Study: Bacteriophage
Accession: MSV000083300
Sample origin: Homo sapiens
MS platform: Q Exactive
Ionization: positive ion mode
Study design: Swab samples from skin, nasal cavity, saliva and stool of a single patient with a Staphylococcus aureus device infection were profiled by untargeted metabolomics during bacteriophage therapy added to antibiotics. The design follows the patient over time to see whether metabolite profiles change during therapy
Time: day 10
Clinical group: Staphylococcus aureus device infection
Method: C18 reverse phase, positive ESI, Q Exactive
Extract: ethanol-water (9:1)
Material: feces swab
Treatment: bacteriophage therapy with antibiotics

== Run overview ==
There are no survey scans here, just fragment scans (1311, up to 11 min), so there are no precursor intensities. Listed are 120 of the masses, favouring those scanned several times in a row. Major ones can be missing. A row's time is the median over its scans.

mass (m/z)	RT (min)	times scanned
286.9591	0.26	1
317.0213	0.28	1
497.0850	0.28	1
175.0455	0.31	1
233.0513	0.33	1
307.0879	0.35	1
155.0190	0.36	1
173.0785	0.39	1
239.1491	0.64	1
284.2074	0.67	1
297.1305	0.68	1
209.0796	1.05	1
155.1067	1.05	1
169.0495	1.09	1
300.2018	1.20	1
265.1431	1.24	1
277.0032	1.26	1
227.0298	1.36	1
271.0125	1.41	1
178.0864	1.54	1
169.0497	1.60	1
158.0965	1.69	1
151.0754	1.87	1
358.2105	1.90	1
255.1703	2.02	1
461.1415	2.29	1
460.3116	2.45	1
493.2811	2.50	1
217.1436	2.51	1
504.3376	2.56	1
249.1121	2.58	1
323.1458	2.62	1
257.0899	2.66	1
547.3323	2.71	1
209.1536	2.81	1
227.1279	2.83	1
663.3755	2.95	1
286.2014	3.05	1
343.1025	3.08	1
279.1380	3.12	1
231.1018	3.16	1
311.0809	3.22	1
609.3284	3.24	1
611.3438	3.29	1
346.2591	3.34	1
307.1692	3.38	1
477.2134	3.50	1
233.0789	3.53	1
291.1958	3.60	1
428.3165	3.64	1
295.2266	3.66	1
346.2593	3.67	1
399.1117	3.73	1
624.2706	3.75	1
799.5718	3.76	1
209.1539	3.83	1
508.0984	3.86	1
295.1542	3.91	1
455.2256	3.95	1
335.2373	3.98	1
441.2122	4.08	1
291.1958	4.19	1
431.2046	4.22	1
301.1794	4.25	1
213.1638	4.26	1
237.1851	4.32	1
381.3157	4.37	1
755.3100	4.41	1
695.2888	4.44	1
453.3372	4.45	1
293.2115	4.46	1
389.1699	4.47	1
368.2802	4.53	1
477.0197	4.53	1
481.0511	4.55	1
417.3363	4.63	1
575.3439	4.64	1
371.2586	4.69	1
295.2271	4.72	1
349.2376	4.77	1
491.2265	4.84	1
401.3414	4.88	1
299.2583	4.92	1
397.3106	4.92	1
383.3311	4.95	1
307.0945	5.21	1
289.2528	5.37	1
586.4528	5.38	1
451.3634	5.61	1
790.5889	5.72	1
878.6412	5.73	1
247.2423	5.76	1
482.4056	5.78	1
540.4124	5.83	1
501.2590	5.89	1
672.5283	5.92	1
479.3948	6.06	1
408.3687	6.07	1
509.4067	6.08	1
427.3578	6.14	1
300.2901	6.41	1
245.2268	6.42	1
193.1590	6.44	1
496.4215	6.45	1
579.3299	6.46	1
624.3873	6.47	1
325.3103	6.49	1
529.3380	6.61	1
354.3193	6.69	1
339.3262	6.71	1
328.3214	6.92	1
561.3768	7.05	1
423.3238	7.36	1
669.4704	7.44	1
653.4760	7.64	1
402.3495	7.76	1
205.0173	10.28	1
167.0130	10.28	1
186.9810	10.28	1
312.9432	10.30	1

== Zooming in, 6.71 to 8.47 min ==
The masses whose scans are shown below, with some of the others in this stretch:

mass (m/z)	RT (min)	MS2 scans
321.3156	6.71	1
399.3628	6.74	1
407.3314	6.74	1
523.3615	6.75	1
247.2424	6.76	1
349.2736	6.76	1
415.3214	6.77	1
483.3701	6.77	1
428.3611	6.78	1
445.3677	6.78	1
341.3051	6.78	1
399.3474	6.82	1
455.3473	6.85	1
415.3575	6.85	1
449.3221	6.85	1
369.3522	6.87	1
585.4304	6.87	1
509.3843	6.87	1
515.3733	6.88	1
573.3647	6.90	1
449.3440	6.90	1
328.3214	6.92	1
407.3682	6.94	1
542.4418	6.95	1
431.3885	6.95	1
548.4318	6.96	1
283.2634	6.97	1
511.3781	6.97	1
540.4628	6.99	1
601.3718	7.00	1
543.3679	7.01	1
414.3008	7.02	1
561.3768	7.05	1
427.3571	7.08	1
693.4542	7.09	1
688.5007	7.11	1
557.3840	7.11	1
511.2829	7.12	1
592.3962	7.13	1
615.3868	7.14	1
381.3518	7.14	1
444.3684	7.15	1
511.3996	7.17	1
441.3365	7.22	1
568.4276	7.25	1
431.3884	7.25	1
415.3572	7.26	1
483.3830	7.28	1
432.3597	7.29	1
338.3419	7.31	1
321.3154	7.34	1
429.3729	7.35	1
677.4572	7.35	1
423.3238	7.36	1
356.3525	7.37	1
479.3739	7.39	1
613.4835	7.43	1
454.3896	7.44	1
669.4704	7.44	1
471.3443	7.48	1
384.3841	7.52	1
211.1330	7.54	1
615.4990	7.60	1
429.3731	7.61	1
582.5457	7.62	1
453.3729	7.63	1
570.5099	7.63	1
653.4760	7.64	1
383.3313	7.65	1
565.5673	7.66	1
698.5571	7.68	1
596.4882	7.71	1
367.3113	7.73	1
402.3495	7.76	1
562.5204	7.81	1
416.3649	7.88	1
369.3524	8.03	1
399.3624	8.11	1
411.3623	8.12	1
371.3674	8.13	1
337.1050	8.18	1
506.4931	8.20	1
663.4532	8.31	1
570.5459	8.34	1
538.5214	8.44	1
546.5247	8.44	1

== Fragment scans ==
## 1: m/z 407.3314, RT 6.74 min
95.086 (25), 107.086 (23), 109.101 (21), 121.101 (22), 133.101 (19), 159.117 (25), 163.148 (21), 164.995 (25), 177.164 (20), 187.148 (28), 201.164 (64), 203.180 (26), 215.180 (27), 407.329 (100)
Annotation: The ion is C29H43O+.
Fragment ions:
m/z 95.086 C7H11+
m/z 107.086 C8H11+
m/z 109.101 C8H13+
m/z 121.101 C9H13+
m/z 133.101 C10H13+
m/z 159.117 C12H15+
m/z 163.148 C12H19+
m/z 177.164 C13H21+
m/z 187.148 C14H19+
m/z 201.164 C15H21+
m/z 203.180 C15H23+
m/z 215.180 C16H23+
m/z 407.329 C29H43O+ (precursor)

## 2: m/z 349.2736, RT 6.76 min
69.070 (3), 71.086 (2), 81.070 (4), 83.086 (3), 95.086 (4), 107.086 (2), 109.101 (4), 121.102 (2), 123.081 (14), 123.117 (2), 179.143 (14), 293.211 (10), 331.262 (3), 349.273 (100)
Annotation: Formula only (level 4): C22H36O3, [M+H]+.
Fragment ions:
m/z 69.070 C5H9+
m/z 71.086 C5H11+
m/z 81.070 C6H9+
m/z 83.086 C6H11+
m/z 95.086 C7H11+
m/z 107.086 C8H11+
m/z 109.101 C8H13+
m/z 121.102 C9H13+
m/z 123.081 C8H11O+
m/z 123.117 C9H15+
m/z 179.143 C12H19O+
m/z 293.211 C18H29O3+ (C4H8 lost)
m/z 349.273 C22H37O3+ (precursor)

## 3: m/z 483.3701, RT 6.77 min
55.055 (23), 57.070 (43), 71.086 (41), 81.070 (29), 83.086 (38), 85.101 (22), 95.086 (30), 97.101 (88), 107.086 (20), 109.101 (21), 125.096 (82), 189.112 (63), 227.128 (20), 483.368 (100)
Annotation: By mass alone: 125.096 C8H13O+, 109.101 C8H13+, 107.086 C8H11+, 97.101 C7H13+, 95.086 C7H11+, 85.101 C6H13+, 83.086 C6H11+, 81.070 C6H9+, 71.086 C5H11+, 57.070 C4H9+, 55.055 C4H7+. Tentative formulas, best first: C28H51O6+ 0.44.

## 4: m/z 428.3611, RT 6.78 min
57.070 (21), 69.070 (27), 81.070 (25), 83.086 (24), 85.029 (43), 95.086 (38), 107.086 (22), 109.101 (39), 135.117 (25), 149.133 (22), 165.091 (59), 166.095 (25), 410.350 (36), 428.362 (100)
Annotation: The ion is C29H47O2+. What was isolated is the M+1 isotope of that ion.

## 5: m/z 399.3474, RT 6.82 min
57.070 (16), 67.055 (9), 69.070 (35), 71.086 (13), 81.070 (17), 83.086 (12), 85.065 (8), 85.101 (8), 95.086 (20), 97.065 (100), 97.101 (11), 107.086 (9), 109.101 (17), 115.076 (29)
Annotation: Ion C24H47O4+, likely [M+H]+ of C24H46O4; structure open.
Fragment ions:
m/z 57.070 C4H9+
m/z 67.055 C5H7+
m/z 69.070 C5H9+
m/z 71.086 C5H11+
m/z 81.070 C6H9+
m/z 83.086 C6H11+
m/z 85.065 C5H9O+
m/z 85.101 C6H13+
m/z 95.086 C7H11+
m/z 97.065 C6H9O+
m/z 97.101 C7H13+
m/z 107.086 C8H11+
m/z 109.101 C8H13+
m/z 115.076 C6H11O2+

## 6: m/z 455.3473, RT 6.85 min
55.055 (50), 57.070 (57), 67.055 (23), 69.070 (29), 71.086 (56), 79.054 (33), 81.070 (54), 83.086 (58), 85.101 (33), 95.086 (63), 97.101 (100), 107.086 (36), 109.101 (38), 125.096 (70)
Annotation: By mass alone: 125.096 C8H13O+, 109.101 C8H13+, 107.086 C8H11+, 97.101 C7H13+, 95.086 C7H11+, 85.101 C6H13+, 83.086 C6H11+, 81.070 C6H9+, 79.054 C6H7+, 71.086 C5H11+, 69.070 C5H9+, 67.055 C5H7+, 57.070 C4H9+, 55.055 C4H7+. Tentative formulas, best first: C25H47N2O5+ 0.27.

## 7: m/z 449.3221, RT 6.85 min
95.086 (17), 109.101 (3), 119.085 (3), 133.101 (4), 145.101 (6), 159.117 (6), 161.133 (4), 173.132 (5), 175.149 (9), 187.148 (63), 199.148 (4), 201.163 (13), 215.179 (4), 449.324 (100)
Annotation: By mass alone: 173.132 C13H17+, 161.133 C12H17+, 159.117 C12H15+, 133.101 C10H13+, 109.101 C8H13+, 95.086 C7H11+. Tentative formulas, best first: C22H45N2O7+ 0.35.

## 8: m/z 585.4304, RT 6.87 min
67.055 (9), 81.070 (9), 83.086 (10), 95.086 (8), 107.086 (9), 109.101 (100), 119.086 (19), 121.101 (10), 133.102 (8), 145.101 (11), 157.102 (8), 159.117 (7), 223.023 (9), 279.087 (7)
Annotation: [M+H]+ of C40H56O3; a weak lead is Antheraxanthin, CC(C=CC=C(C)C=CC1=C(C)CC(O)CC1(C)C)=CC=CC=C(C)C=CC=C(C)C=CC12OC1(C)CC(O)CC2(C)C or something close to it.
Fragment ions:
m/z 67.055 C5H7+
m/z 81.070 C6H9+
m/z 83.086 C6H11+
m/z 95.086 C7H11+
m/z 107.086 C8H11+
m/z 109.101 C8H13+
m/z 119.086 C9H11+
m/z 121.101 C9H13+
m/z 133.102 C10H13+
m/z 145.101 C11H13+
m/z 157.102 C12H13+
m/z 159.117 C12H15+

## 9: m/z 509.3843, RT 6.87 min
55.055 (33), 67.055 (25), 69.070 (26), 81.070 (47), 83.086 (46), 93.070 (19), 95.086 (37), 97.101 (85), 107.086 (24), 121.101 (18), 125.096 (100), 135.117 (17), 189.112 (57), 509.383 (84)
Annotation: Best ion formula, uncertain: C30H53O6+.
Fragment ions:
m/z 55.055 C4H7+
m/z 67.055 C5H7+
m/z 69.070 C5H9+
m/z 81.070 C6H9+
m/z 83.086 C6H11+
m/z 93.070 C7H9+
m/z 95.086 C7H11+
m/z 97.101 C7H13+
m/z 107.086 C8H11+
m/z 121.101 C9H13+
m/z 125.096 C8H13O+
m/z 135.117 C10H15+
m/z 189.112 C9H17O4+
m/z 509.383 C30H53O6+ (precursor)

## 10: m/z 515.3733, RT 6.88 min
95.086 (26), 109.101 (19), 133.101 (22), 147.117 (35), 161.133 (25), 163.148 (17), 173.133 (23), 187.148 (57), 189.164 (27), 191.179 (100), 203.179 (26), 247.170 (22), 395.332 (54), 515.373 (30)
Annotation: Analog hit: Platanic acid | CC(=O)C1CCC2(C(=O)O)CCC3(C)C(CCC4C5(C)CCC(O)C(C)(C)C5CCC43C)C12 | [M+H]+ | delta +56.0262 | +C3H4O. So [M+H]+ of C32H50O5. Treat the relationship as a lead only.
Fragment ions:
m/z 95.086 C7H11+
m/z 109.101 C8H13+
m/z 133.101 C10H13+
m/z 147.117 C11H15+
m/z 161.133 C12H17+
m/z 163.148 C12H19+
m/z 173.133 C13H17+
m/z 187.148 C14H19+
m/z 189.164 C14H21+
m/z 191.179 C14H23+
m/z 203.179 C15H23+
m/z 247.170 C16H23O2+
m/z 395.332 C28H43O+
m/z 515.373 C32H51O5+ (precursor)

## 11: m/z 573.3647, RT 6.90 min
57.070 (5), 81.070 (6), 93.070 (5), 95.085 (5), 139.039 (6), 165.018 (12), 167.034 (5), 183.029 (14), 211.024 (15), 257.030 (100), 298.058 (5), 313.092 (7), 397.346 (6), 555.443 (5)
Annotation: Best ion formula, uncertain: C30H53O10+. Another ion of the same compound would help confirm this.
Fragment ions:
m/z 57.070 C4H9+
m/z 81.070 C6H9+
m/z 93.070 C7H9+
m/z 95.085 C7H11+
m/z 139.039 C7H7O3+
m/z 165.018 C8H5O4+
m/z 167.034 C8H7O4+
m/z 183.029 C8H7O5+
m/z 211.024 C9H7O6+
m/z 257.030 C10H9O8+
m/z 313.092 C14H17O8+
m/z 397.346 C28H45O+

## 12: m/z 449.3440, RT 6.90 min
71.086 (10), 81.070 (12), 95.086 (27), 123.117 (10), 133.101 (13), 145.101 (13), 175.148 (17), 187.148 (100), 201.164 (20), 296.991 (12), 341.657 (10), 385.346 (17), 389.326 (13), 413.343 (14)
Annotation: By mass alone: 145.101 C11H13+, 133.101 C10H13+, 123.117 C9H15+, 95.086 C7H11+, 81.070 C6H9+, 71.086 C5H11+.

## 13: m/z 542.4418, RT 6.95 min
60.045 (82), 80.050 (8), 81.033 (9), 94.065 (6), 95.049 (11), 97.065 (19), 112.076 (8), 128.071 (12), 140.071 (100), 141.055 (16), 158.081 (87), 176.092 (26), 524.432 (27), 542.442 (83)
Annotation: Best ion formula, uncertain: C31H60NO6+.
Fragment ions:
m/z 60.045 C2H6NO+
m/z 80.050 C5H6N+
m/z 81.033 C5H5O+
m/z 94.065 C6H8N+
m/z 95.049 C6H7O+
m/z 97.065 C6H9O+
m/z 112.076 C6H10NO+
m/z 128.071 C6H10NO2+
m/z 140.071 C7H10NO2+
m/z 141.055 C7H9O3+
m/z 158.081 C7H12NO3+
m/z 176.092 C7H14NO4+
m/z 524.432 C31H58NO5+ (H2O lost)
m/z 542.442 C31H60NO6+ (precursor)

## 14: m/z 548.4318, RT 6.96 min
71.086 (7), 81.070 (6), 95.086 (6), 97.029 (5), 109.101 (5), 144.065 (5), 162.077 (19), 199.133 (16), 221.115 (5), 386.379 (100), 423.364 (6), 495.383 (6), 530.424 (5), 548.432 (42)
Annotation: Best ion formula, uncertain: C33H58NO5+.
Fragment ions:
m/z 71.086 C5H11+
m/z 81.070 C6H9+
m/z 95.086 C7H11+
m/z 97.029 C5H5O2+
m/z 109.101 C8H13+
m/z 144.065 C6H10NO3+
m/z 162.077 C6H12NO4+
m/z 199.133 C11H19O3+
m/z 386.379 C27H48N+
m/z 423.364 C30H47O+
m/z 495.383 C33H51O3+ (2 H2O + NH3 lost)
m/z 548.432 C33H58NO5+ (precursor)

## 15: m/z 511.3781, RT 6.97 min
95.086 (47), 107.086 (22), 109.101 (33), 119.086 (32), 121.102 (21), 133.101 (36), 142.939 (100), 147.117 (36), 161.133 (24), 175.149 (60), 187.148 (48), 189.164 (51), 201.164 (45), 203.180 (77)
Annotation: Best ion formula, uncertain: C33H51O4+.
Fragment ions:
m/z 95.086 C7H11+
m/z 107.086 C8H11+
m/z 109.101 C8H13+
m/z 119.086 C9H11+
m/z 121.102 C9H13+
m/z 133.101 C10H13+
m/z 147.117 C11H15+
m/z 161.133 C12H17+
m/z 175.149 C13H19+
m/z 187.148 C14H19+
m/z 189.164 C14H21+
m/z 201.164 C15H21+
m/z 203.180 C15H23+

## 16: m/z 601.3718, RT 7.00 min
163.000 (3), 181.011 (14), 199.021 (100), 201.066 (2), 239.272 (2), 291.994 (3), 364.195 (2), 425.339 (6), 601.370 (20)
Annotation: Ion C33H54NaO8+, likely [M+Na]+ of C33H54O8; structure open.
Candidates for C33H54O8 [M+Na]+, with the chance of each:
CC(C)CC(=O)CC(C)C1CCC2C3CCC4CC(OC5OC(C(=O)O)C(O)C(O)C5O)CCC4(C)C3CCC12C 0.12
something else 0.88
Fragment ions:
m/z 181.011 C6H6NaO5+
m/z 199.021 C6H8NaO6+
m/z 425.339 C27H46NaO2+
m/z 601.370 C33H54NaO8+ (precursor)

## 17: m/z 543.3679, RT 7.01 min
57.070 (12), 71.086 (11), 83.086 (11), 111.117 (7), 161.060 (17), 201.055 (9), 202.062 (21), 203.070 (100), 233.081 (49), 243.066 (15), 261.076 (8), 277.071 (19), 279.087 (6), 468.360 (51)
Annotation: Tentative formulas, best first: C33H51O6+ 0.85. If C33H51O6+: assigned ions: 279.087 C14H15O6+, 277.071 C14H13O6+, 261.076 C14H13O5+, 243.066 C14H11O4+, 233.081 C13H13O4+, 203.070 C12H11O3+, 201.055 C12H9O3+, 161.060 C10H9O2+, 111.117 C8H15+, 83.086 C6H11+, 71.086 C5H11+, 57.070 C4H9+.

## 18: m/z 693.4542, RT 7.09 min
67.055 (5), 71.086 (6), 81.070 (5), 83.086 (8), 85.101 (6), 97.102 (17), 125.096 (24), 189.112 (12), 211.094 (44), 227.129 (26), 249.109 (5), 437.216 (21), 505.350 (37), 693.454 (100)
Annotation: Best ion formula, uncertain: C37H66NaO10+.
Fragment ions:
m/z 67.055 C5H7+
m/z 71.086 C5H11+
m/z 81.070 C6H9+
m/z 83.086 C6H11+
m/z 85.101 C6H13+
m/z 97.102 C7H13+
m/z 125.096 C8H13O+
m/z 189.112 C9H17O4+
m/z 211.094 C9H16NaO4+
m/z 227.129 C12H19O4+
m/z 249.109 C12H18NaO4+
m/z 437.216 C21H34NaO8+
m/z 505.350 C28H50NaO6+
m/z 693.454 C37H66NaO10+ (precursor)

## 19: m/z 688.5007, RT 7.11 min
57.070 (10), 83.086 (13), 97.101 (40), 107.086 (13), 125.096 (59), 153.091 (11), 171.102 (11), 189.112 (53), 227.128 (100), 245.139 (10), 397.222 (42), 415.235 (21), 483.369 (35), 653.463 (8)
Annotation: Best ion formula, uncertain: C37H70NO10+.
Fragment ions:
m/z 57.070 C4H9+
m/z 83.086 C6H11+
m/z 97.101 C7H13+
m/z 107.086 C8H11+
m/z 125.096 C8H13O+
m/z 153.091 C9H13O2+
m/z 171.102 C9H15O3+
m/z 189.112 C9H17O4+
m/z 227.128 C12H19O4+
m/z 245.139 C12H21O5+
m/z 483.369 C28H51O6+
m/z 653.463 C37H65O9+ (H2O + NH3 lost)

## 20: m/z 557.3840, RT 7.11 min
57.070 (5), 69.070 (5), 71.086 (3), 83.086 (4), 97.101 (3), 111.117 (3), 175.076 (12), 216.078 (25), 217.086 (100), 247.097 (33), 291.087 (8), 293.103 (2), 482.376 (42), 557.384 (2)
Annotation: Ion C34H53O6+, likely [M+H]+ of C34H52O6; structure open.
Fragment ions:
m/z 57.070 C4H9+
m/z 69.070 C5H9+
m/z 83.086 C6H11+
m/z 175.076 C11H11O2+
m/z 216.078 C13H12O3+•
m/z 217.086 C13H13O3+
m/z 247.097 C14H15O4+
m/z 291.087 C15H15O6+
m/z 482.376 C32H50O3+•
m/z 557.384 C34H53O6+ (precursor)

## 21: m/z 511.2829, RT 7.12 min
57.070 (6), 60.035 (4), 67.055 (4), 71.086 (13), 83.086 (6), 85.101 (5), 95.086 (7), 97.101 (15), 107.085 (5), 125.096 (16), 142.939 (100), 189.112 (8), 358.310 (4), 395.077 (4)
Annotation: By mass alone: 125.096 C8H13O+, 107.085 C8H11+, 97.101 C7H13+, 95.086 C7H11+, 85.101 C6H13+, 83.086 C6H11+, 71.086 C5H11+, 57.070 C4H9+.

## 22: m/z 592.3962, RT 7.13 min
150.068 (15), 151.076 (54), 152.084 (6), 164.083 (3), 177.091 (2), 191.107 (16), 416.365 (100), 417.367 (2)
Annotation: Mass differences fit C6H8O6 to 416.365. Tentative formulas, best first: C32H54N3O7+ 0.43.

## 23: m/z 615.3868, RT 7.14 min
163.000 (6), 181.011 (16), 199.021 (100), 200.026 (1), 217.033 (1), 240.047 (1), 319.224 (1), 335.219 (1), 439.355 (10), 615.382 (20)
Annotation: Best ion formula, uncertain: C34H56NaO8+.
Fragment ions:
m/z 163.000 C6H4NaO4+
m/z 181.011 C6H6NaO5+
m/z 199.021 C6H8NaO6+
m/z 439.355 C28H48NaO2+
m/z 615.382 C34H56NaO8+ (precursor)

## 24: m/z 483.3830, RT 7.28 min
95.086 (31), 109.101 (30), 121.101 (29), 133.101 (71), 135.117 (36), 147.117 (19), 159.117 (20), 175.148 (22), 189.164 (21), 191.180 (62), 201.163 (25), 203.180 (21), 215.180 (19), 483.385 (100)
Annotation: Ion C32H51O3+, likely [M+H]+ of C32H50O3; structure open.
Fragment ions:
m/z 95.086 C7H11+
m/z 109.101 C8H13+
m/z 121.101 C9H13+
m/z 133.101 C10H13+
m/z 135.117 C10H15+
m/z 147.117 C11H15+
m/z 159.117 C12H15+
m/z 175.148 C13H19+
m/z 189.164 C14H21+
m/z 191.180 C14H23+
m/z 201.163 C15H21+
m/z 203.180 C15H23+
m/z 215.180 C16H23+
m/z 483.385 C32H51O3+ (precursor)

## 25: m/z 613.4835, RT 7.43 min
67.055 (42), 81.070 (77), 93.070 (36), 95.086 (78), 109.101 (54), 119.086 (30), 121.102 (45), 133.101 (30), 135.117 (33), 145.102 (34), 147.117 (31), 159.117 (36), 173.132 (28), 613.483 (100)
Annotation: Ion C39H65O5+, likely [M+H]+ of C39H64O5; structure open.
Fragment ions:
m/z 67.055 C5H7+
m/z 81.070 C6H9+
m/z 93.070 C7H9+
m/z 95.086 C7H11+
m/z 109.101 C8H13+
m/z 119.086 C9H11+
m/z 121.102 C9H13+
m/z 133.101 C10H13+
m/z 135.117 C10H15+
m/z 145.102 C11H13+
m/z 147.117 C11H15+
m/z 159.117 C12H15+
m/z 173.132 C13H17+
m/z 613.483 C39H65O5+ (precursor)

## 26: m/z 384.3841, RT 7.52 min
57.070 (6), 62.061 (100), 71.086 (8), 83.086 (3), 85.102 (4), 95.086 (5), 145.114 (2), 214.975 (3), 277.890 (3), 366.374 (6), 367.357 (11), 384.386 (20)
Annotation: N-acylethanolamine; NAE 22:0; C24H49NO2; [M+H]+. Branching and the place of the chain on the backbone are not determined.
Fragment ions:
m/z 57.070 C4H9+
m/z 62.061 C2H8NO+
m/z 71.086 C5H11+
m/z 85.102 C6H13+
m/z 95.086 C7H11+
m/z 366.374 C24H48NO+ (H2O lost)
m/z 367.357 C24H47O2+ (NH3 lost)
m/z 384.386 C24H50NO2+ (precursor)

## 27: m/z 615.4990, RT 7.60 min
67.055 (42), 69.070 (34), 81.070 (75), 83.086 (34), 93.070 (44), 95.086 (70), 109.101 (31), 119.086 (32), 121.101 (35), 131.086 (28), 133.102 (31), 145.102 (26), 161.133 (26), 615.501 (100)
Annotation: Ion C39H67O5+, likely [M+H]+ of C39H66O5; structure open.
Fragment ions:
m/z 67.055 C5H7+
m/z 69.070 C5H9+
m/z 81.070 C6H9+
m/z 83.086 C6H11+
m/z 93.070 C7H9+
m/z 95.086 C7H11+
m/z 109.101 C8H13+
m/z 119.086 C9H11+
m/z 121.101 C9H13+
m/z 131.086 C10H11+
m/z 133.102 C10H13+
m/z 145.102 C11H13+
m/z 161.133 C12H17+
m/z 615.501 C39H67O5+ (precursor)

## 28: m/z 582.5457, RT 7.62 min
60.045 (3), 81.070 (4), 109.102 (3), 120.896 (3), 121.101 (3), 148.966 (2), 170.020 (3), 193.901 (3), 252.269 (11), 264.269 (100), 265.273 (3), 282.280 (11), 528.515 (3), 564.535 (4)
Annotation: Lipid Cer 36:1;O3 (C36H71NO4, [M+H]+); chains and positions are not fixed.
Fragment ions:
m/z 252.269 C17H34N+
m/z 264.269 C18H34N+
m/z 282.280 C18H36NO+
m/z 564.535 C36H70NO3+ (H2O lost)

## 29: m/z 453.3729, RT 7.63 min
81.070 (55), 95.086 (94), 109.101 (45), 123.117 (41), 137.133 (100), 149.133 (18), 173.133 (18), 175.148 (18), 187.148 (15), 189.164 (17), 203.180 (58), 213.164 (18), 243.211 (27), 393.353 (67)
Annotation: The ion is C31H49O2+.
Fragment ions:
m/z 81.070 C6H9+
m/z 95.086 C7H11+
m/z 109.101 C8H13+
m/z 123.117 C9H15+
m/z 137.133 C10H17+
m/z 149.133 C11H17+
m/z 173.133 C13H17+
m/z 175.148 C13H19+
m/z 187.148 C14H19+
m/z 189.164 C14H21+
m/z 203.180 C15H23+
m/z 213.164 C16H21+
m/z 243.211 C18H27+
m/z 393.353 C29H45+ (C2H4O2 lost)

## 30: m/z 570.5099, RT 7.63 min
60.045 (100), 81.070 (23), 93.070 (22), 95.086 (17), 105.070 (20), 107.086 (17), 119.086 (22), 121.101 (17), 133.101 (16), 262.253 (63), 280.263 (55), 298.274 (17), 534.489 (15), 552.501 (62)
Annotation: Ion C34H68NO5+, likely [M+H]+ of C34H67NO5; structure open.
Fragment ions:
m/z 60.045 C2H6NO+
m/z 81.070 C6H9+
m/z 93.070 C7H9+
m/z 95.086 C7H11+
m/z 105.070 C8H9+
m/z 107.086 C8H11+
m/z 119.086 C9H11+
m/z 121.101 C9H13+
m/z 133.101 C10H13+
m/z 262.253 C18H32N+
m/z 280.263 C18H34NO+
m/z 298.274 C18H36NO2+
m/z 534.489 C34H64NO3+ (2 H2O lost)
m/z 552.501 C34H66NO4+ (H2O lost)

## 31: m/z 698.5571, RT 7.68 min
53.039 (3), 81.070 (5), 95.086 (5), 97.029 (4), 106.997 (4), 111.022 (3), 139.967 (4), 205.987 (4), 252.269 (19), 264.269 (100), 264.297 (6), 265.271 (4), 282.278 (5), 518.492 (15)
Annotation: hexosylceramide; HexCer 18:1;O2/16:1; C40H75NO8; [M+H]+. Double-bond positions are not determined.
Fragment ions:
m/z 81.070 C6H9+
m/z 95.086 C7H11+
m/z 252.269 C17H34N+
m/z 264.269 C18H34N+
m/z 518.492 C34H64NO2+

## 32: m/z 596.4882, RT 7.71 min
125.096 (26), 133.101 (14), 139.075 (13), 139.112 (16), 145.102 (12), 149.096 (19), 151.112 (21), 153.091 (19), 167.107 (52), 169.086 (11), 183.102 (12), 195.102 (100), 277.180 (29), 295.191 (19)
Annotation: Ion C35H66NO6+, likely [M+NH4]+ of C35H62O6; structure open.
Fragment ions:
m/z 125.096 C8H13O+
m/z 133.101 C10H13+
m/z 139.075 C8H11O2+
m/z 139.112 C9H15O+
m/z 145.102 C11H13+
m/z 149.096 C10H13O+
m/z 151.112 C10H15O+
m/z 153.091 C9H13O2+
m/z 167.107 C10H15O2+
m/z 169.086 C9H13O3+
m/z 183.102 C10H15O3+
m/z 195.102 C11H15O3+
m/z 277.180 C17H25O3+
m/z 295.191 C17H27O4+

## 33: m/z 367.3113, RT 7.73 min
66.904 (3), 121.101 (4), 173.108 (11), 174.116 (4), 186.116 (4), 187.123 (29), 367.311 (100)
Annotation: Ion C25H39N2+; neutral C25H38N2, RDBE 8; structure open.
Fragment ions:
m/z 121.101 C9H13+
m/z 173.108 C11H13N2+
m/z 174.116 C11H14N2+•
m/z 186.116 C12H14N2+•
m/z 187.123 C12H15N2+
m/z 367.311 C25H39N2+ (precursor)

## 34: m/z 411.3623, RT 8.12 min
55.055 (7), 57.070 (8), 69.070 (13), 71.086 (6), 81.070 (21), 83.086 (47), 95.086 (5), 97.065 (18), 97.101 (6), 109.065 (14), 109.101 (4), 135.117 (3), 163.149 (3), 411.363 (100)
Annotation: Tentatively Stigmasta-4,22-dien-3-one, CCC(C=CC(C)C1CCC2C3CCC4=CC(=O)CCC4(C)C3CCC12C)C(C)C (C29H46O, [M+H]+).
Candidates for C29H46O [M+H]+, with the chance of each:
Stigmasta-4,22-dien-3-one, CCC(C=CC(C)C1CCC2C3CCC4=CC(=O)CCC4(C)C3CCC12C)C(C)C 0.56
something else 0.44
Fragment ions:
m/z 55.055 C4H7+
m/z 57.070 C4H9+
m/z 69.070 C5H9+
m/z 71.086 C5H11+
m/z 81.070 C6H9+
m/z 83.086 C6H11+
m/z 95.086 C7H11+
m/z 97.065 C6H9O+
m/z 97.101 C7H13+
m/z 109.065 C7H9O+
m/z 109.101 C8H13+
m/z 135.117 C10H15+
m/z 163.149 C12H19+
m/z 411.363 C29H47O+ (precursor)

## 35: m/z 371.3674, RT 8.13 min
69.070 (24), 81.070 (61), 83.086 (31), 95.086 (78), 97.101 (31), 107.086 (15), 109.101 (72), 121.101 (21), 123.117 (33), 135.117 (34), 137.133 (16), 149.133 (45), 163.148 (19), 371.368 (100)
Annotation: The ion is C27H47+.
Fragment ions:
m/z 69.070 C5H9+
m/z 81.070 C6H9+
m/z 83.086 C6H11+
m/z 95.086 C7H11+
m/z 97.101 C7H13+
m/z 107.086 C8H11+
m/z 109.101 C8H13+
m/z 121.101 C9H13+
m/z 123.117 C9H15+
m/z 135.117 C10H15+
m/z 137.133 C10H17+
m/z 149.133 C11H17+
m/z 163.148 C12H19+
m/z 371.368 C27H47+ (precursor)

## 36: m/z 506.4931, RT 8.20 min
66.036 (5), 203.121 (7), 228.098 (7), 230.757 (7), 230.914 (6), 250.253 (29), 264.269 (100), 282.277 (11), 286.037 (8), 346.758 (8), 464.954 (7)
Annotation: ceramide; Cer 18:1;O2/15:0; C33H65NO3; [M+H-H2O]+.
Fragment ions:
m/z 250.253 C17H32N+
m/z 264.269 C18H34N+

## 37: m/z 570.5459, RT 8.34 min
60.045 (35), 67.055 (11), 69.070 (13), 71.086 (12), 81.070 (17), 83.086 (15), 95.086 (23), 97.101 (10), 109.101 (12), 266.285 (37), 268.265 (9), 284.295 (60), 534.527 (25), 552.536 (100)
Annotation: Ion C35H72NO4+, likely [M+H]+ of C35H71NO4; structure open.
Fragment ions:
m/z 60.045 C2H6NO+
m/z 67.055 C5H7+
m/z 69.070 C5H9+
m/z 71.086 C5H11+
m/z 81.070 C6H9+
m/z 83.086 C6H11+
m/z 95.086 C7H11+
m/z 97.101 C7H13+
m/z 109.101 C8H13+
m/z 266.285 C18H36N+
m/z 284.295 C18H38NO+
m/z 534.527 C35H68NO2+ (2 H2O lost)
m/z 552.536 C35H70NO3+ (H2O lost)

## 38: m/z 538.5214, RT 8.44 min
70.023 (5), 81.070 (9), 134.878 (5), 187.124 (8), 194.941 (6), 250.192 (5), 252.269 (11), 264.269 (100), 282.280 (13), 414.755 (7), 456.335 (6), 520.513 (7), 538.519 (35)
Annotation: [M+H]+ of Cer 18:1;O2/16:0, C34H67NO3 (rule-based lipid annotation).
Fragment ions:
m/z 81.070 C6H9+
m/z 252.269 C17H34N+
m/z 264.269 C18H34N+
m/z 282.280 C18H36NO+
m/z 538.519 C34H68NO3+ (precursor)

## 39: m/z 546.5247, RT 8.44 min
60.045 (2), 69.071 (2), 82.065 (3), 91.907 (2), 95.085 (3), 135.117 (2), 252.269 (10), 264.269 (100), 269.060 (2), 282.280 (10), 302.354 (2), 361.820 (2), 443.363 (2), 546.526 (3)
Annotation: Lipid: Cer 18:1;O2/18:1 (C36H69NO3, [M+H-H2O]+). Double-bond positions are not determined.
Fragment ions:
m/z 252.269 C17H34N+
m/z 264.269 C18H34N+
m/z 282.280 C18H36NO+
m/z 546.526 C36H68NO2+ (precursor)

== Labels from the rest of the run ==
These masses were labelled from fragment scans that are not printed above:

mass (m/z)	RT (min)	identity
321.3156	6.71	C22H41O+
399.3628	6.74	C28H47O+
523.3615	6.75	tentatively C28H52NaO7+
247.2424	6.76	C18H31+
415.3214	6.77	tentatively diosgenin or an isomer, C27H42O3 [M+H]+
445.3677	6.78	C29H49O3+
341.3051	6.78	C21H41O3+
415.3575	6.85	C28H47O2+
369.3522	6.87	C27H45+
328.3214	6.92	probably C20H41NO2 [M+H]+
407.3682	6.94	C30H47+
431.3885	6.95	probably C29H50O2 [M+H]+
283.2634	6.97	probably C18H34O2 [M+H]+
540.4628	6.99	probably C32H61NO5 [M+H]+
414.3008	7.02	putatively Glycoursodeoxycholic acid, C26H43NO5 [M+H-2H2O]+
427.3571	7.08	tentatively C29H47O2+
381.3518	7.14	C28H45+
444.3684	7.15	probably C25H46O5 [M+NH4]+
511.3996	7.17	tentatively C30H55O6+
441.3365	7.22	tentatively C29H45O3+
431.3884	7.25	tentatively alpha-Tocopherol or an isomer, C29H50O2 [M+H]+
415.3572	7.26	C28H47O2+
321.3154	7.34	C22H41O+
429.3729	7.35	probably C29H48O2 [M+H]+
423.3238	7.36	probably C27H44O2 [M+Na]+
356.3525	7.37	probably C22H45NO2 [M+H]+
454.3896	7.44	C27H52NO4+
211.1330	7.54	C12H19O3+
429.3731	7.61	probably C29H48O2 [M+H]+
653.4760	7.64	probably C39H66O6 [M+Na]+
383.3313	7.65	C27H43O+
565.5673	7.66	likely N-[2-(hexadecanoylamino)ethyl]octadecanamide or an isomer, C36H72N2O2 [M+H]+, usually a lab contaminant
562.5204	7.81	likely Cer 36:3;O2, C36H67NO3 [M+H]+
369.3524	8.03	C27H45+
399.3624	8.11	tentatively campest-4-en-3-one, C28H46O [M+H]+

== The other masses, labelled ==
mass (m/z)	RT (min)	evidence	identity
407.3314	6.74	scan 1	C29H43O+
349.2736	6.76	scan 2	probably C22H36O3 [M+H]+
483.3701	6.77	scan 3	unknown
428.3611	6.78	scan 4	perhaps an isotope peak of C29H47O2+
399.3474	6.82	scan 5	probably C24H46O4 [M+H]+
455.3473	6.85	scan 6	unknown
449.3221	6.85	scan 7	unknown
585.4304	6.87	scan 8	tentatively Antheraxanthin or an isomer, C40H56O3 [M+H]+
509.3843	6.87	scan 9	tentatively C30H53O6+
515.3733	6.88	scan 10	probably C32H50O5 [M+H]+
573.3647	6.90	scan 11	tentatively C30H53O10+
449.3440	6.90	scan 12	unknown
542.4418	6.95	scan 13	tentatively C31H60NO6+
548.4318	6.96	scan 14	tentatively C33H58NO5+
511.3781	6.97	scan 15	tentatively C33H51O4+
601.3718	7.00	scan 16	probably C33H54O8 [M+Na]+
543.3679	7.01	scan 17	unknown
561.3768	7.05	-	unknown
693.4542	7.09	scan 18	tentatively C37H66NaO10+
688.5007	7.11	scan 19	tentatively C37H70NO10+
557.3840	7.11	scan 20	probably C34H52O6 [M+H]+
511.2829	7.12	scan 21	unknown
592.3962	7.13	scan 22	unknown
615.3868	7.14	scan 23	tentatively C34H56NaO8+
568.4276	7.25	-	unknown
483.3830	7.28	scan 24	probably C32H50O3 [M+H]+
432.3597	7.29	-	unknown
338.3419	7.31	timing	probably [M+H-H2O]+ of the molecule that gives 356.3525 (C22H45NO2)
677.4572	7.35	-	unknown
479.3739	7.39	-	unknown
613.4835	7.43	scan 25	probably C39H64O5 [M+H]+
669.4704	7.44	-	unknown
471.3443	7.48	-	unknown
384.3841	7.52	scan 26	NAE 22:0, C24H49NO2 [M+H]+
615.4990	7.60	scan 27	probably C39H66O5 [M+H]+
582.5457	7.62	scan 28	Cer 36:1;O3, C36H71NO4 [M+H]+
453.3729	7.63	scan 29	C31H49O2+
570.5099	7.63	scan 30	probably C34H67NO5 [M+H]+
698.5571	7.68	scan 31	HexCer 18:1;O2/16:1, C40H75NO8 [M+H]+
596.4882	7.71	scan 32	probably C35H62O6 [M+NH4]+
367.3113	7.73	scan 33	C25H39N2+
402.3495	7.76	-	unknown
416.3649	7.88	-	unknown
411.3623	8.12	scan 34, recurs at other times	tentatively Stigmasta-4,22-dien-3-one, C29H46O [M+H]+ (perhaps background, or a peak's tail)
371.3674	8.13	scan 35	C27H47+
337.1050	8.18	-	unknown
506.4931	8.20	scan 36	Cer 18:1;O2/15:0, C33H65NO3 [M+H-H2O]+
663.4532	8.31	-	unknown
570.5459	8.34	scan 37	probably C35H71NO4 [M+H]+
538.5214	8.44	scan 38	Cer 18:1;O2/16:0, C34H67NO3 [M+H]+
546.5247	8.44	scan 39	Cer 18:1;O2/18:1, C36H69NO3 [M+H-H2O]+

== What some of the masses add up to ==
- At 7.37 min, 2 masses probably come from one molecule, C22H45NO2: 356.3525 [M+H]+ and 338.3419 [M+H-H2O]+.